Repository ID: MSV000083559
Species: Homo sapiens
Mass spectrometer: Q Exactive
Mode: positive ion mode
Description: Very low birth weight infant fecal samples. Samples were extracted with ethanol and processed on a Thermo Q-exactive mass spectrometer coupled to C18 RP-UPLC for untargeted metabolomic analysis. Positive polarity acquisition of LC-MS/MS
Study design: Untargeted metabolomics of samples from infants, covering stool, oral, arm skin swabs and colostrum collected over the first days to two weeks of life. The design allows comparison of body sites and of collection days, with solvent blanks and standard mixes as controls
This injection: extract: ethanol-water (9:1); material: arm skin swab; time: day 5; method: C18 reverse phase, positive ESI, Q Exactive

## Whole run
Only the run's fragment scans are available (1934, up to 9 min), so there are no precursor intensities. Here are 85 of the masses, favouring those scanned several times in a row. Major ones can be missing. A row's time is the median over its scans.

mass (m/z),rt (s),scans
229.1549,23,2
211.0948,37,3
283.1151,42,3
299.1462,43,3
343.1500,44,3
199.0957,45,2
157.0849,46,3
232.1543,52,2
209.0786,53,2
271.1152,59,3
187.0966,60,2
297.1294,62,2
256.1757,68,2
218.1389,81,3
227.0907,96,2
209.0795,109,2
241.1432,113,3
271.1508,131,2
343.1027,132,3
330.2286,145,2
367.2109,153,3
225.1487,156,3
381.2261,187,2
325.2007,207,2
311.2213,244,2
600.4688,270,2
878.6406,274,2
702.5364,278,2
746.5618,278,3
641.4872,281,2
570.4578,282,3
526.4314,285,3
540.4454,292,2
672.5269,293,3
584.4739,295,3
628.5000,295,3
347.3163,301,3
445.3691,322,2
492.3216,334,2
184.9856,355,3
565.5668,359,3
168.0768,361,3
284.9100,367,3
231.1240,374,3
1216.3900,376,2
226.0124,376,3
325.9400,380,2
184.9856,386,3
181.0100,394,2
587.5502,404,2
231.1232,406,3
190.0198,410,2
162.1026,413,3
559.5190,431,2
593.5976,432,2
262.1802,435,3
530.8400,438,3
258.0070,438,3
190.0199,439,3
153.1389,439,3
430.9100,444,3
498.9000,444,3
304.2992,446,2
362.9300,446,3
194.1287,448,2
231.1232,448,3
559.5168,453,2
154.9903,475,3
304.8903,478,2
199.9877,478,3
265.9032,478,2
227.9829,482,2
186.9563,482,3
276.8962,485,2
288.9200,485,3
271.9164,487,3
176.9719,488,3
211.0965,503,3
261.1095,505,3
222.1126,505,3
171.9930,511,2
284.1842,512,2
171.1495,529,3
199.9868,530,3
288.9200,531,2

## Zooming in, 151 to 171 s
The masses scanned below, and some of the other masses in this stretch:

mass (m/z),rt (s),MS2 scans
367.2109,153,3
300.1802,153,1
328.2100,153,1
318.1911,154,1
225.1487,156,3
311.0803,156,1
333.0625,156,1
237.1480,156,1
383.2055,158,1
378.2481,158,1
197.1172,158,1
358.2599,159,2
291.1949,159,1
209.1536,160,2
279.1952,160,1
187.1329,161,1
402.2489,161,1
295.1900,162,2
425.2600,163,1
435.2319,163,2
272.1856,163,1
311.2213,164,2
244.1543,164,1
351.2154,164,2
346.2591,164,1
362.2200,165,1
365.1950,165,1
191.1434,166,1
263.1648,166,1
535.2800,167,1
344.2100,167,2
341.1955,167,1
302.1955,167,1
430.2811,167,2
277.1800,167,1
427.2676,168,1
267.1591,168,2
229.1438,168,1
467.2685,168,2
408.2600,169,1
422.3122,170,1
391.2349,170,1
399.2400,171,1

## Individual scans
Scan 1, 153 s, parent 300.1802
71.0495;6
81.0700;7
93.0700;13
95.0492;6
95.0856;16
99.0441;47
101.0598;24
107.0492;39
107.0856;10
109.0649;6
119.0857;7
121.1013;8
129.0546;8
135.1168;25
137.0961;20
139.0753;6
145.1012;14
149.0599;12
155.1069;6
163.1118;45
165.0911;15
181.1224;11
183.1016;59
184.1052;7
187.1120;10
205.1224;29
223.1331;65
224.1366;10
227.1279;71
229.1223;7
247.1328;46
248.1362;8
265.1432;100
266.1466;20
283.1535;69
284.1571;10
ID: Ion C15H26NO5+, likely [M+NH4]+ of C15H22O5; structure open.
Structure candidates for C15H22O5 [M+NH4]+, most likely first: 0.08 artemisinin, CC1CCC2C(C)C(=O)OC3OC4(C)CCC1C32OO4; 0.04 Pleurospiroketal A, C=C1C2CCC(C)(O)C(O)C2OC12OC(C)(C)CC2=O; 0.04 4,4-bis(2-oxopropyl)nonane-2,5,8-trione, CC(=O)CCC(=O)C(CC(C)=O)(CC(C)=O)CC(C)=O; 0.03 C=C1C(=O)OC(CC(C)=O)C1CC(=O)C(C)CCCO; 0.81 not listed
Peak assignments: 283.1535: C15H23O5+ (loss of NH3); 265.1432: C15H21O4+ (loss of H2O + NH3); 247.1328: C15H19O3+ (loss of 2 H2O + NH3); 229.1223: C15H17O2+; 227.1279: C12H19O4+ (loss of C3H7NO); 223.1331: C13H19O3+ (loss of C2H7NO2); 205.1224: C13H17O2+; 187.1120: C13H15O+; 183.1016: C10H15O3+ (loss of C5H11NO2); 181.1224: C11H17O2+ (loss of C4H9NO3); 165.0911: C10H13O2+ (loss of C5H13NO3); 163.1118: C11H15O+ (loss of C4H11NO4); 155.1069: C9H15O2+ (loss of C6H11NO3); 149.0599: C9H9O2+; 145.1012: C11H13+; 139.0753: C8H11O2+ (loss of C7H15NO3); 137.0961: C9H13O+ (loss of C6H13NO4); 135.1168: C10H15+ (loss of C5H11NO5); 129.0546: C6H9O3+ (loss of C9H17NO2); 121.1013: C9H13+ (loss of C6H13NO5); 119.0857: C9H11+ (loss of C6H15NO5); 109.0649: C7H9O+ (loss of C8H17NO4); 107.0856: C8H11+ (loss of C7H15NO5); 107.0492: C7H7O+ (loss of C8H19NO4); 101.0598: C5H9O2+ (loss of C10H17NO3); 99.0441: C5H7O2+; 95.0856: C7H11+; 95.0492: C6H7O+; 93.0700: C7H9+; 81.0700: C6H9+; 71.0495: C4H7O+

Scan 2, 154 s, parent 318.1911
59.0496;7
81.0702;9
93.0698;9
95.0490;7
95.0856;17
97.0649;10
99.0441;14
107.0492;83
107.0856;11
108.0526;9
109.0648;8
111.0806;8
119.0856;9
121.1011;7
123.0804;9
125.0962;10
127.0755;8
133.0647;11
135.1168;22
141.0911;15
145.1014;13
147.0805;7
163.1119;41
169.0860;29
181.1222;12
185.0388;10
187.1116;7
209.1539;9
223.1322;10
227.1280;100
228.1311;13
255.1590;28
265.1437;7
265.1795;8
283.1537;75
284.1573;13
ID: Ion C15H28NO6+, likely [M+NH4]+ of C15H24O6; structure open.
Peak assignments: 283.1537: C15H23O5+ (loss of H2O + NH3); 265.1437: C15H21O4+ (loss of 2 H2O + NH3); 255.1590: C14H23O4+ (loss of CH5NO2); 227.1280: C12H19O4+ (loss of C3H9NO2); 223.1322: C13H19O3+; 209.1539: C13H21O2+ (loss of C2H7NO4); 187.1116: C13H15O+; 181.1222: C11H17O2+ (loss of C4H11NO4); 169.0860: C9H13O3+ (loss of C6H15NO3); 163.1119: C11H15O+; 147.0805: C10H11O+; 145.1014: C11H13+; 141.0911: C8H13O2+ (loss of C7H15NO4); 135.1168: C10H15+ (loss of C5H13NO6); 133.0647: C9H9O+; 127.0755: C7H11O2+ (loss of C8H17NO4); 125.0962: C8H13O+ (loss of C7H15NO5); 123.0804: C8H11O+ (loss of C7H17NO5); 121.1011: C9H13+ (loss of C6H15NO6); 119.0856: C9H11+; 111.0806: C7H11O+; 109.0648: C7H9O+; 107.0856: C8H11+; 107.0492: C7H7O+; 99.0441: C5H7O2+; 97.0649: C6H9O+; 95.0856: C7H11+; 95.0490: C6H7O+; 93.0698: C7H9+; 81.0702: C6H9+; 59.0496: C3H7O+

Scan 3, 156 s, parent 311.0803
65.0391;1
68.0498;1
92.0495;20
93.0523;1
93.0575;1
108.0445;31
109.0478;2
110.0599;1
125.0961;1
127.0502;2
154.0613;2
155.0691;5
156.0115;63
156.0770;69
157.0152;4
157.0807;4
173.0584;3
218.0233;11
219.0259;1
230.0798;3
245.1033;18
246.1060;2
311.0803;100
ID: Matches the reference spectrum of Sulfadimethoxine. Formula C12H14N4O4S, ion [M+H]+, structure COc1cc(NS(=O)(=O)c2ccc(N)cc2)nc(OC)n1. The spectrum does not separate it from Sulfadoxine (COc1ncnc(NS(=O)(=O)c2ccc(N)cc2)c1OC).
Peak assignments: 311.0803: C12H15N4O4S+ (precursor); 245.1033: C12H13N4O2+ (loss of H2O2S); 218.0233: C6H8N3O4S+ (loss of C6H7N); 156.0770: C6H10N3O2+ (loss of C6H5NO2S); 156.0115: C6H6NO2S+ (loss of C6H9N3O2); 154.0613: C6H8N3O2+ (loss of C6H7NO2S); 127.0502: C5H7N2O2+ (loss of C7H8N2O2S); 110.0599: C6H8NO+; 108.0445: C6H6NO+; 92.0495: C6H6N+; 65.0391: C5H5+

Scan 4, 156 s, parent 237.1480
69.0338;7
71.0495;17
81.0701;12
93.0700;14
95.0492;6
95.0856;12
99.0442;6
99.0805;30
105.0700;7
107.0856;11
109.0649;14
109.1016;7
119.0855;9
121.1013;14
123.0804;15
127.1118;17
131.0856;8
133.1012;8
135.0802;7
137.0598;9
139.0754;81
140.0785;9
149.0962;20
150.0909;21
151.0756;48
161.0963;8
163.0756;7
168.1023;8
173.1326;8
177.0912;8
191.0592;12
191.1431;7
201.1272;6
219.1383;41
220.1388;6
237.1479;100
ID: The ion is C14H21O3+.
Peak assignments: 237.1479: C14H21O3+ (precursor); 219.1383: C14H19O2+ (loss of H2O); 201.1272: C14H17O+ (loss of 2 H2O); 191.1431: C13H19O+ (loss of CH2O2); 177.0912: C11H13O2+ (loss of C3H8O); 173.1326: C13H17+ (loss of CH2O2 + H2O); 163.0756: C10H11O2+ (loss of C4H10O); 161.0963: C11H13O+ (loss of C3H8O2); 151.0756: C9H11O2+ (loss of C5H10O); 149.0962: C10H13O+ (loss of C4H8O2); 139.0754: C8H11O2+ (loss of C6H10O); 137.0598: C8H9O2+ (loss of C6H12O); 135.0802: C9H11O+ (loss of C5H10O2); 133.1012: C10H13+ (loss of C4H8O3); 131.0856: C10H11+ (loss of C4H10O3); 127.1118: C8H15O+ (loss of C6H6O2); 123.0804: C8H11O+ (loss of C6H10O2); 121.1013: C9H13+ (loss of C5H8O3); 119.0855: C9H11+ (loss of C5H10O3); 109.1016: C8H13+ (loss of C6H8O3); 109.0649: C7H9O+ (loss of C7H12O2); 107.0856: C8H11+ (loss of C6H10O3); 105.0700: C8H9+ (loss of C6H12O3); 99.0805: C6H11O+ (loss of C8H10O2); 99.0442: C5H7O2+ (loss of C9H14O); 95.0856: C7H11+ (loss of C7H10O3); 95.0492: C6H7O+ (loss of C8H14O2); 93.0700: C7H9+ (loss of C7H12O3); 81.0701: C6H9+ (loss of C8H12O3); 71.0495: C4H7O+ (loss of C10H14O2); 69.0338: C4H5O+ (loss of C10H16O2)

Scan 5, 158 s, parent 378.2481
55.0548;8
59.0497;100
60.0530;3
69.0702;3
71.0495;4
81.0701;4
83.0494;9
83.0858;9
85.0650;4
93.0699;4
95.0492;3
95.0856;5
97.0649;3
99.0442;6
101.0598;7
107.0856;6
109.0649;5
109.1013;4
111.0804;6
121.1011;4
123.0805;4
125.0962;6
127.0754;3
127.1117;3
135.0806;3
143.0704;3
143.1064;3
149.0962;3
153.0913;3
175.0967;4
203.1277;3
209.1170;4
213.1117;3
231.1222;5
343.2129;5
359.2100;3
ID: Ion C18H36NO7+, likely [M+NH4]+ of C18H32O7; structure open.
Peak assignments: 343.2129: C18H31O6+ (loss of H2O + NH3); 231.1222: C11H19O5+ (loss of C7H17NO2); 125.0962: C8H13O+; 123.0805: C8H11O+; 111.0804: C7H11O+; 109.0649: C7H9O+; 107.0856: C8H11+; 101.0598: C5H9O2+; 99.0442: C5H7O2+; 95.0856: C7H11+; 93.0699: C7H9+; 83.0858: C6H11+; 83.0494: C5H7O+; 81.0701: C6H9+; 71.0495: C4H7O+; 59.0497: C3H7O+; 55.0548: C4H7+

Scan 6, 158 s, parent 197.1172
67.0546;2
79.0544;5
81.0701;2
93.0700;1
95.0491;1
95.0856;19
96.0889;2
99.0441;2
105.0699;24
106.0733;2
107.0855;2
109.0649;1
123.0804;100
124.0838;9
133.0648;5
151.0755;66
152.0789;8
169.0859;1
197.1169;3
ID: The ion is C11H17O3+.
Peak assignments: 197.1169: C11H17O3+ (precursor); 151.0755: C9H11O2+ (loss of C2H6O); 133.0648: C9H9O+; 123.0804: C8H11O+ (loss of C3H6O2); 105.0699: C8H9+ (loss of C3H8O3); 95.0856: C7H11+ (loss of C4H6O3); 79.0544: C6H7+ (loss of C5H10O3)

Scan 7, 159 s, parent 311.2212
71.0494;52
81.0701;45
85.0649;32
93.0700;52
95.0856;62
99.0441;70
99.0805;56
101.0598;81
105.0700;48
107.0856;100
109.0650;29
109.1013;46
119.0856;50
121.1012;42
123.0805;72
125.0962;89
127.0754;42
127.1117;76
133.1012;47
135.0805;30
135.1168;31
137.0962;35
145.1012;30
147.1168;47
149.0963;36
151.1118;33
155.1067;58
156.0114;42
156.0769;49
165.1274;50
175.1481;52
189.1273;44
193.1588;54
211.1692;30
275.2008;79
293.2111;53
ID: The ion is C18H31O4+.
Peak assignments: 293.2111: C18H29O3+ (loss of H2O); 275.2008: C18H27O2+ (loss of 2 H2O); 211.1692: C13H23O2+ (loss of C5H8O2); 193.1588: C13H21O+ (loss of C5H10O3); 175.1481: C13H19+ (loss of C5H12O4); 165.1274: C11H17O+ (loss of C7H14O3); 155.1067: C9H15O2+ (loss of C9H16O2); 151.1118: C10H15O+ (loss of C8H16O3); 149.0963: C10H13O+ (loss of C8H18O3); 147.1168: C11H15+ (loss of C7H16O4); 145.1012: C11H13+; 137.0962: C9H13O+ (loss of C9H18O3); 135.1168: C10H15+ (loss of C8H16O4); 135.0805: C9H11O+ (loss of C9H20O3); 133.1012: C10H13+ (loss of C8H18O4); 127.1117: C8H15O+ (loss of C10H16O3); 127.0754: C7H11O2+ (loss of C11H20O2); 125.0962: C8H13O+ (loss of C10H18O3); 123.0805: C8H11O+ (loss of C10H20O3); 121.1012: C9H13+ (loss of C9H18O4); 119.0856: C9H11+ (loss of C9H20O4); 109.1013: C8H13+; 109.0650: C7H9O+; 107.0856: C8H11+; 105.0700: C8H9+; 101.0598: C5H9O2+; 99.0805: C6H11O+; 99.0441: C5H7O2+; 95.0856: C7H11+; 93.0700: C7H9+; 85.0649: C5H9O+; 81.0701: C6H9+; 71.0494: C4H7O+

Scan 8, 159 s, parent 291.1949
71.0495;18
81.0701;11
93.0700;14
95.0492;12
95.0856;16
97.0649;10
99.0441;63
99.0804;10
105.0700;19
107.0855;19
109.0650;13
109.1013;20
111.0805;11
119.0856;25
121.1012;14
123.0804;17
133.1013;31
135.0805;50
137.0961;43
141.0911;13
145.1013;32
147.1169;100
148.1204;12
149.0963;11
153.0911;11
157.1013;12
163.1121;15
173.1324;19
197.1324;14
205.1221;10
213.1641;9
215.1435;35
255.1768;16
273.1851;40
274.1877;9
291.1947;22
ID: The ion is C18H27O3+.
Peak assignments: 291.1947: C18H27O3+ (precursor); 273.1851: C18H25O2+ (loss of H2O); 215.1435: C15H19O+ (loss of C3H8O2); 213.1641: C16H21+ (loss of C2H6O3); 205.1221: C13H17O2+ (loss of C5H10O); 197.1324: C15H17+; 173.1324: C13H17+ (loss of C5H10O3); 163.1121: C11H15O+ (loss of C7H12O2); 157.1013: C12H13+ (loss of C6H14O3); 153.0911: C9H13O2+ (loss of C9H14O); 149.0963: C10H13O+ (loss of C8H14O2); 147.1169: C11H15+ (loss of C7H12O3); 145.1013: C11H13+ (loss of C7H14O3); 141.0911: C8H13O2+ (loss of C10H14O); 137.0961: C9H13O+ (loss of C9H14O2); 135.0805: C9H11O+ (loss of C9H16O2); 133.1013: C10H13+ (loss of C8H14O3); 123.0804: C8H11O+ (loss of C10H16O2); 121.1012: C9H13+ (loss of C9H14O3); 119.0856: C9H11+ (loss of C9H16O3); 111.0805: C7H11O+ (loss of C11H16O2); 109.1013: C8H13+ (loss of C10H14O3); 109.0650: C7H9O+ (loss of C11H18O2); 107.0855: C8H11+ (loss of C10H16O3); 105.0700: C8H9+ (loss of C10H18O3); 99.0804: C6H11O+ (loss of C12H16O2); 99.0441: C5H7O2+ (loss of C13H20O); 97.0649: C6H9O+ (loss of C12H18O2); 95.0856: C7H11+ (loss of C11H16O3); 95.0492: C6H7O+ (loss of C12H20O2); 93.0700: C7H9+ (loss of C11H18O3); 81.0701: C6H9+; 71.0495: C4H7O+

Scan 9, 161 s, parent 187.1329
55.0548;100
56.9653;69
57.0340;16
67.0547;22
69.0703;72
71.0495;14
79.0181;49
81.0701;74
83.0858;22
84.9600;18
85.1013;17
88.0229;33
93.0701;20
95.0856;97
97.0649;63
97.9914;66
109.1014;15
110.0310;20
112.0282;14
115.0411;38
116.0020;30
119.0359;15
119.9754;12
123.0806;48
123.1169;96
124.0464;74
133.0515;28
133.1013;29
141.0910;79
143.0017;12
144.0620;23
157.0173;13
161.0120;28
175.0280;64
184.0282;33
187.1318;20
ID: Ion C10H19O3+, likely [M+H]+ of C10H18O3; structure open.
Peak assignments: 187.1318: C10H19O3+ (precursor); 141.0910: C8H13O2+ (loss of C2H6O); 133.1013: C10H13+ (loss of 3 H2O); 123.1169: C9H15+ (loss of CH2O2 + H2O); 123.0806: C8H11O+; 109.1014: C8H13+ (loss of C2H6O3); 97.0649: C6H9O+ (loss of C4H10O2); 95.0856: C7H11+ (loss of C3H8O3); 93.0701: C7H9+; 85.1013: C6H13+ (loss of C4H6O3); 83.0858: C6H11+ (loss of C4H8O3); 81.0701: C6H9+ (loss of C4H10O3); 79.0181: C5H3O+; 71.0495: C4H7O+ (loss of C6H12O2); 69.0703: C5H9+ (loss of C5H10O3); 67.0547: C5H7+ (loss of C5H12O3); 57.0340: C3H5O+ (loss of C7H14O2); 55.0548: C4H7+ (loss of C6H12O3)

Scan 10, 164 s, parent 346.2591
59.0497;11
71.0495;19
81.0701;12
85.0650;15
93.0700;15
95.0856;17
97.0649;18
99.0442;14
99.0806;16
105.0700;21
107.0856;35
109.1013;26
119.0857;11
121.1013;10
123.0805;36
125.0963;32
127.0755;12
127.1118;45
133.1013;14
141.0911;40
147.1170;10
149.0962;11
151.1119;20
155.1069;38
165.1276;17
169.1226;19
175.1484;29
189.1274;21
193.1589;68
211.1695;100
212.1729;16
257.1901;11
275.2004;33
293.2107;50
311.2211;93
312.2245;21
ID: Ion C18H36NO5+, likely [M+NH4]+ of C18H32O5; structure open.
Peak assignments: 311.2211: C18H31O4+ (loss of H2O + NH3); 293.2107: C18H29O3+ (loss of 2 H2O + NH3); 275.2004: C18H27O2+; 257.1901: C18H25O+; 211.1695: C13H23O2+ (loss of C5H13NO3); 189.1274: C13H17O+; 175.1484: C13H19+; 169.1226: C10H17O2+ (loss of C8H19NO3); 165.1276: C11H17O+; 155.1069: C9H15O2+ (loss of C9H21NO3); 151.1119: C10H15O+; 149.0962: C10H13O+; 147.1170: C11H15+; 141.0911: C8H13O2+; 133.1013: C10H13+; 127.1118: C8H15O+; 127.0755: C7H11O2+; 125.0963: C8H13O+; 123.0805: C8H11O+; 121.1013: C9H13+; 119.0857: C9H11+; 109.1013: C8H13+; 107.0856: C8H11+; 105.0700: C8H9+; 99.0806: C6H11O+; 99.0442: C5H7O2+; 97.0649: C6H9O+; 95.0856: C7H11+; 93.0700: C7H9+; 85.0650: C5H9O+; 81.0701: C6H9+; 71.0495: C4H7O+; 59.0497: C3H7O+

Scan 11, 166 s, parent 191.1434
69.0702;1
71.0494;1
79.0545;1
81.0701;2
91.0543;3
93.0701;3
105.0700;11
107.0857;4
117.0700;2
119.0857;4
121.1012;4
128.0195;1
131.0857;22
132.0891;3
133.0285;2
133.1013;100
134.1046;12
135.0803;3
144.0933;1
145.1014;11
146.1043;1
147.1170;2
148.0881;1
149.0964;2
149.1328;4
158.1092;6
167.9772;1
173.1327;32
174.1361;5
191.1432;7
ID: The ion is C13H19O+.
Peak assignments: 191.1432: C13H19O+ (precursor); 173.1327: C13H17+ (loss of H2O); 149.1328: C11H17+ (loss of C2H2O); 145.1014: C11H13+ (loss of C2H6O); 133.1013: C10H13+ (loss of C3H6O); 131.0857: C10H11+ (loss of C3H8O); 119.0857: C9H11+ (loss of C4H8O); 105.0700: C8H9+ (loss of C5H10O)

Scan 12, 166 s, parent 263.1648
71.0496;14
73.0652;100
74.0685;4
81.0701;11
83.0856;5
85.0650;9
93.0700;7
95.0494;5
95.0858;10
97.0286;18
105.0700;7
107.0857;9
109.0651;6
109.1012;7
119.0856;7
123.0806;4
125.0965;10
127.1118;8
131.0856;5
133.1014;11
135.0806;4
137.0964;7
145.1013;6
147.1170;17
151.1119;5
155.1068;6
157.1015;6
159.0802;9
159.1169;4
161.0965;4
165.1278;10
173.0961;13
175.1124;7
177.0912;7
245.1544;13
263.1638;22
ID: The ion is C16H23O3+.
Peak assignments: 263.1638: C16H23O3+ (precursor); 245.1544: C16H21O2+ (loss of H2O); 177.0912: C11H13O2+ (loss of C5H10O); 175.1124: C12H15O+ (loss of C4H8O2); 173.0961: C12H13O+ (loss of C4H10O2); 165.1278: C11H17O+ (loss of C5H6O2); 161.0965: C11H13O+ (loss of C5H10O2); 159.1169: C12H15+ (loss of C4H8O3); 159.0802: C11H11O+ (loss of C5H12O2); 157.1015: C12H13+ (loss of C4H10O3); 155.1068: C9H15O2+ (loss of C7H8O); 151.1119: C10H15O+ (loss of C6H8O2); 147.1170: C11H15+ (loss of C5H8O3); 145.1013: C11H13+ (loss of C5H10O3); 137.0964: C9H13O+ (loss of C7H10O2); 135.0806: C9H11O+ (loss of C7H12O2); 133.1014: C10H13+ (loss of C6H10O3); 131.0856: C10H11+ (loss of C6H12O3); 127.1118: C8H15O+ (loss of C8H8O2); 125.0965: C8H13O+ (loss of C8H10O2); 123.0806: C8H11O+ (loss of C8H12O2); 119.0856: C9H11+ (loss of C7H12O3); 109.1012: C8H13+ (loss of C8H10O3); 109.0651: C7H9O+ (loss of C9H14O2); 107.0857: C8H11+ (loss of C8H12O3); 105.0700: C8H9+ (loss of C8H14O3); 97.0286: C5H5O2+ (loss of C11H18O); 95.0858: C7H11+ (loss of C9H12O3); 95.0494: C6H7O+ (loss of C10H16O2); 93.0700: C7H9+ (loss of C9H14O3); 85.0650: C5H9O+ (loss of C11H14O2); 83.0856: C6H11+ (loss of C10H12O3); 81.0701: C6H9+ (loss of C10H14O3); 73.0652: C4H9O+ (loss of C12H14O2); 71.0496: C4H7O+ (loss of C12H16O2)

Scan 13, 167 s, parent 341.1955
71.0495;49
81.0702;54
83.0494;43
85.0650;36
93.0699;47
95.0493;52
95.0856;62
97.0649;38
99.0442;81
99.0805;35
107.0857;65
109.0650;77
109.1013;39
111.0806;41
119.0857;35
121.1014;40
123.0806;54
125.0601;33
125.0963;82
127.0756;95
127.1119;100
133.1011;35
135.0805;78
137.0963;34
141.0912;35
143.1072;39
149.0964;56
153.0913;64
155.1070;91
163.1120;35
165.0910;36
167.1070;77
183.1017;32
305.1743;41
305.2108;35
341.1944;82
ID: The ion is C18H29O6+.
Peak assignments: 341.1944: C18H29O6+ (precursor); 305.1743: C18H25O4+ (loss of 2 H2O); 183.1017: C10H15O3+ (loss of C8H14O3); 167.1070: C10H15O2+ (loss of C8H14O4); 165.0910: C10H13O2+ (loss of C8H16O4); 163.1120: C11H15O+ (loss of C7H14O5); 155.1070: C9H15O2+ (loss of C9H14O4); 153.0913: C9H13O2+ (loss of C9H16O4); 149.0964: C10H13O+ (loss of C8H16O5); 143.1072: C8H15O2+ (loss of C10H14O4); 141.0912: C8H13O2+; 137.0963: C9H13O+; 135.0805: C9H11O+; 133.1011: C10H13+; 127.1119: C8H15O+; 127.0756: C7H11O2+; 125.0963: C8H13O+; 125.0601: C7H9O2+; 123.0806: C8H11O+; 121.1014: C9H13+; 119.0857: C9H11+; 111.0806: C7H11O+; 109.1013: C8H13+; 109.0650: C7H9O+; 107.0857: C8H11+; 99.0805: C6H11O+; 99.0442: C5H7O2+; 97.0649: C6H9O+; 95.0856: C7H11+; 95.0493: C6H7O+; 93.0699: C7H9+; 85.0650: C5H9O+; 83.0494: C5H7O+; 81.0702: C6H9+; 71.0495: C4H7O+

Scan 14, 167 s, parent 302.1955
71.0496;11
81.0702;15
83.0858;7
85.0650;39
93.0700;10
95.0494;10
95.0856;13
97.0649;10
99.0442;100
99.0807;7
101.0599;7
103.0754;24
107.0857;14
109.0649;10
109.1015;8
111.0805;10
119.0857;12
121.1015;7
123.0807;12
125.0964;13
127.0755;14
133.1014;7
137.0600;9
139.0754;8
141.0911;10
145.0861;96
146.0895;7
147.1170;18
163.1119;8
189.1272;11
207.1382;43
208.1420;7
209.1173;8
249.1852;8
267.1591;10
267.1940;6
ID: Ion C15H28NO5+, likely [M+NH4]+ of C15H24O5; structure open.
Peak assignments: 267.1591: C15H23O4+ (loss of H2O + NH3); 209.1173: C12H17O3+; 207.1382: C13H19O2+; 189.1272: C13H17O+; 163.1119: C11H15O+; 147.1170: C11H15+; 145.0861: C7H13O3+ (loss of C8H15NO2); 141.0911: C8H13O2+ (loss of C7H15NO3); 139.0754: C8H11O2+ (loss of C7H17NO3); 137.0600: C8H9O2+; 133.1014: C10H13+; 127.0755: C7H11O2+ (loss of C8H17NO3); 125.0964: C8H13O+ (loss of C7H15NO4); 123.0807: C8H11O+ (loss of C7H17NO4); 121.1015: C9H13+ (loss of C6H15NO5); 119.0857: C9H11+; 111.0805: C7H11O+ (loss of C8H17NO4); 109.1015: C8H13+ (loss of C7H15NO5); 109.0649: C7H9O+ (loss of C8H19NO4); 107.0857: C8H11+ (loss of C7H17NO5); 103.0754: C5H11O2+ (loss of C10H17NO3); 101.0599: C5H9O2+; 99.0807: C6H11O+; 99.0442: C5H7O2+; 97.0649: C6H9O+; 95.0856: C7H11+; 95.0494: C6H7O+; 93.0700: C7H9+; 85.0650: C5H9O+; 83.0858: C6H11+; 81.0702: C6H9+; 71.0496: C4H7O+

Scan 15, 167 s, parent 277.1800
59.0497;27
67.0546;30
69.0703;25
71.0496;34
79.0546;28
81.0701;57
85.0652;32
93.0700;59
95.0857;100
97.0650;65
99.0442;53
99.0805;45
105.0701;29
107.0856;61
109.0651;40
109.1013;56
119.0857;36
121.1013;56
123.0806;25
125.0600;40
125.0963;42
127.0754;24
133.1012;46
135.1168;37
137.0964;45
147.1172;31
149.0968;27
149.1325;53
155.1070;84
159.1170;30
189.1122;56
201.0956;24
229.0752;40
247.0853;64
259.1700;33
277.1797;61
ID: The ion is C17H25O3+.
Peak assignments: 277.1797: C17H25O3+ (precursor); 259.1700: C17H23O2+ (loss of H2O); 159.1170: C12H15+ (loss of C5H10O3); 155.1070: C9H15O2+ (loss of C8H10O); 149.1325: C11H17+ (loss of C6H8O3); 149.0968: C10H13O+ (loss of C7H12O2); 147.1172: C11H15+ (loss of C6H10O3); 137.0964: C9H13O+ (loss of C8H12O2); 135.1168: C10H15+ (loss of C7H10O3); 133.1012: C10H13+ (loss of C7H12O3); 127.0754: C7H11O2+ (loss of C10H14O); 125.0963: C8H13O+ (loss of C9H12O2); 125.0600: C7H9O2+ (loss of C10H16O); 123.0806: C8H11O+ (loss of C9H14O2); 121.1013: C9H13+ (loss of C8H12O3); 119.0857: C9H11+ (loss of C8H14O3); 109.1013: C8H13+ (loss of C9H12O3); 109.0651: C7H9O+ (loss of C10H16O2); 107.0856: C8H11+ (loss of C9H14O3); 105.0701: C8H9+ (loss of C9H16O3); 99.0805: C6H11O+ (loss of C11H14O2); 99.0442: C5H7O2+ (loss of C12H18O); 97.0650: C6H9O+ (loss of C11H16O2); 95.0857: C7H11+ (loss of C10H14O3); 93.0700: C7H9+ (loss of C10H16O3); 85.0652: C5H9O+ (loss of C12H16O2); 81.0701: C6H9+ (loss of C11H16O3); 79.0546: C6H7+ (loss of C11H18O3); 71.0496: C4H7O+; 69.0703: C5H9+; 67.0546: C5H7+; 59.0497: C3H7O+

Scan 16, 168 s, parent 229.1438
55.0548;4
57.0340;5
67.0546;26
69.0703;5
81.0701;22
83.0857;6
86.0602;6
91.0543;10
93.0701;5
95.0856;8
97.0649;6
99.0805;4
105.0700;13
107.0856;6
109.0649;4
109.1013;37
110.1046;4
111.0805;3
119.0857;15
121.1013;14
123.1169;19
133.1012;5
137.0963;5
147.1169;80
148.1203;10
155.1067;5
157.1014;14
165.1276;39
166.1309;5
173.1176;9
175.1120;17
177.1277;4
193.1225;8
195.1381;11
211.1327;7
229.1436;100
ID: [M+H]+ of C12H20O4. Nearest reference: FA 12:2;O2; the fit is partial.
Peak assignments: 229.1436: C12H21O4+ (precursor); 193.1225: C12H17O2+ (loss of 2 H2O); 175.1120: C12H15O+ (loss of 3 H2O); 165.1276: C11H17O+ (loss of CH2O2 + H2O); 157.1014: C12H13+; 147.1169: C11H15+; 133.1012: C10H13+; 123.1169: C9H15+ (loss of C3H6O4); 121.1013: C9H13+ (loss of C3H8O4); 119.0857: C9H11+; 109.1013: C8H13+ (loss of C4H8O4); 109.0649: C7H9O+ (loss of C5H12O3); 107.0856: C8H11+ (loss of C4H10O4); 105.0700: C8H9+; 99.0805: C6H11O+ (loss of C6H10O3); 97.0649: C6H9O+ (loss of C6H12O3); 95.0856: C7H11+ (loss of C5H10O4); 93.0701: C7H9+ (loss of C5H12O4); 91.0543: C7H7+; 83.0857: C6H11+ (loss of C6H10O4); 81.0701: C6H9+ (loss of C6H12O4); 69.0703: C5H9+ (loss of C7H12O4); 67.0546: C5H7+ (loss of C7H14O4); 57.0340: C3H5O+ (loss of C9H16O3); 55.0548: C4H7+ (loss of C8H14O4)

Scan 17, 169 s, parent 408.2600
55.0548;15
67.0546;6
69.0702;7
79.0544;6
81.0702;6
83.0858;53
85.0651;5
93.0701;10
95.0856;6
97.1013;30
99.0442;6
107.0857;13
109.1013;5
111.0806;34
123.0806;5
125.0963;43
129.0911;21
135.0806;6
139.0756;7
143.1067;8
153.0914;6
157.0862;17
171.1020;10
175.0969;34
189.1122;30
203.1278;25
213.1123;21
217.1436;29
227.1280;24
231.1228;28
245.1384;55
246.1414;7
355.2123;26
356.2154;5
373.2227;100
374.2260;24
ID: Ion C19H38NO8+, likely [M+NH4]+ of C19H34O8; structure open.
Peak assignments: 373.2227: C19H33O7+ (loss of H2O + NH3); 355.2123: C19H31O6+ (loss of 2 H2O + NH3); 245.1384: C12H21O5+ (loss of C7H17NO3); 231.1228: C11H19O5+ (loss of C8H19NO3); 217.1436: C11H21O4+ (loss of C8H17NO4); 213.1123: C11H17O4+; 203.1278: C10H19O4+; 189.1122: C9H17O4+; 175.0969: C8H15O4+; 171.1020: C9H15O3+; 157.0862: C8H13O3+; 153.0914: C9H13O2+; 143.1067: C8H15O2+; 139.0756: C8H11O2+; 135.0806: C9H11O+; 129.0911: C7H13O2+; 125.0963: C8H13O+; 123.0806: C8H11O+; 111.0806: C7H11O+; 109.1013: C8H13+; 107.0857: C8H11+; 99.0442: C5H7O2+; 97.1013: C7H13+; 95.0856: C7H11+; 93.0701: C7H9+; 85.0651: C5H9O+; 83.0858: C6H11+; 81.0702: C6H9+; 79.0544: C6H7+; 69.0702: C5H9+; 67.0546: C5H7+; 55.0548: C4H7+

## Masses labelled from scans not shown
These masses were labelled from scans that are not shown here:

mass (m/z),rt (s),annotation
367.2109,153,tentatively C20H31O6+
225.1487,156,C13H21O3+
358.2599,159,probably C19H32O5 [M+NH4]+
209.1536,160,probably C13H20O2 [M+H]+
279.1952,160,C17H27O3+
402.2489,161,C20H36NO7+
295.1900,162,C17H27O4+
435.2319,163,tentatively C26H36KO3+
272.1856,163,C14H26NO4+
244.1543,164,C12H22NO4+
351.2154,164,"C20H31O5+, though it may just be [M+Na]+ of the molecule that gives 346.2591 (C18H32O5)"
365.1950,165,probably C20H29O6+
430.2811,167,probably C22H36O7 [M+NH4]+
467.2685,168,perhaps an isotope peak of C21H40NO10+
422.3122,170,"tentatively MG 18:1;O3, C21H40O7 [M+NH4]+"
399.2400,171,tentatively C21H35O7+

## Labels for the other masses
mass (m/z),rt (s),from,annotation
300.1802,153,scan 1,probably C15H22O5 [M+NH4]+
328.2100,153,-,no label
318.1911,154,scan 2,probably C15H24O6 [M+NH4]+
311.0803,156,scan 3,"putatively Sulfadimethoxine or an isomer, C12H14N4O4S [M+H]+, often an added standard"
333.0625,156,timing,"probably [M+Na]+ of the molecule that gives 311.0803 (putatively Sulfadimethoxine or an isomer), often an added standard"
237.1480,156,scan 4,C14H21O3+
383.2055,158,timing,probably [M+Na]+ of the molecule that gives 378.2481 (C18H32O7)
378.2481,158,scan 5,probably C18H32O7 [M+NH4]+
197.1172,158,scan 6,C11H17O3+
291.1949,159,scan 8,C18H27O3+
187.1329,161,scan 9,probably C10H18O3 [M+H]+
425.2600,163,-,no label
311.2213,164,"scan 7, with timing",probably [M+H-H2O]+ of the molecule that gives 346.2591 (C18H32O5)
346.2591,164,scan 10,probably C18H32O5 [M+NH4]+
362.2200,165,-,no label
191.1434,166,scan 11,C13H19O+
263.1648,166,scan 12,C16H23O3+
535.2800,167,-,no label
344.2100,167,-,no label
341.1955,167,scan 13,C18H29O6+
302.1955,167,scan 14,probably C15H24O5 [M+NH4]+
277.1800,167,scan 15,C17H25O3+
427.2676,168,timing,probably [M+Na]+ of the molecule that gives 422.3122 (tentatively MG 18:1;O3)
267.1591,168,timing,probably [M+H-H2O]+ of the molecule that gives 302.1955 (C15H24O5)
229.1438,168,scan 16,"tentatively FA 12:2;O2 or an isomer, C12H20O4 [M+H]+"
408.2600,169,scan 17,probably C19H34O8 [M+NH4]+
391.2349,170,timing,probably [M+H]+ of the molecule that gives 408.2600 (C19H34O8)

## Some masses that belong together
- At 156 s, 2 masses probably come from one molecule, putatively Sulfadimethoxine or an isomer (C12H14N4O4S), often an added standard: 311.0803 [M+H]+ and 333.0625 [M+Na]+.
- At 158 s, 2 masses probably come from one molecule, C18H32O7: 378.2481 [M+NH4]+ and 383.2055 [M+Na]+.
- At 164 s, 2 masses probably come from one molecule, C18H32O5: 346.2591 [M+NH4]+ and 311.2213 [M+H-H2O]+.
- At 167 s, 2 masses probably come from one molecule, C15H24O5: 302.1955 [M+NH4]+ and 267.1591 [M+H-H2O]+.
- At 169 s, 2 masses probably come from one molecule, C19H34O8: 408.2600 [M+NH4]+ and 391.2349 [M+H]+.
- At 170 s, 2 masses probably come from one molecule, tentatively MG 18:1;O3 (C21H40O7): 422.3122 [M+NH4]+ and 427.2676 [M+Na]+.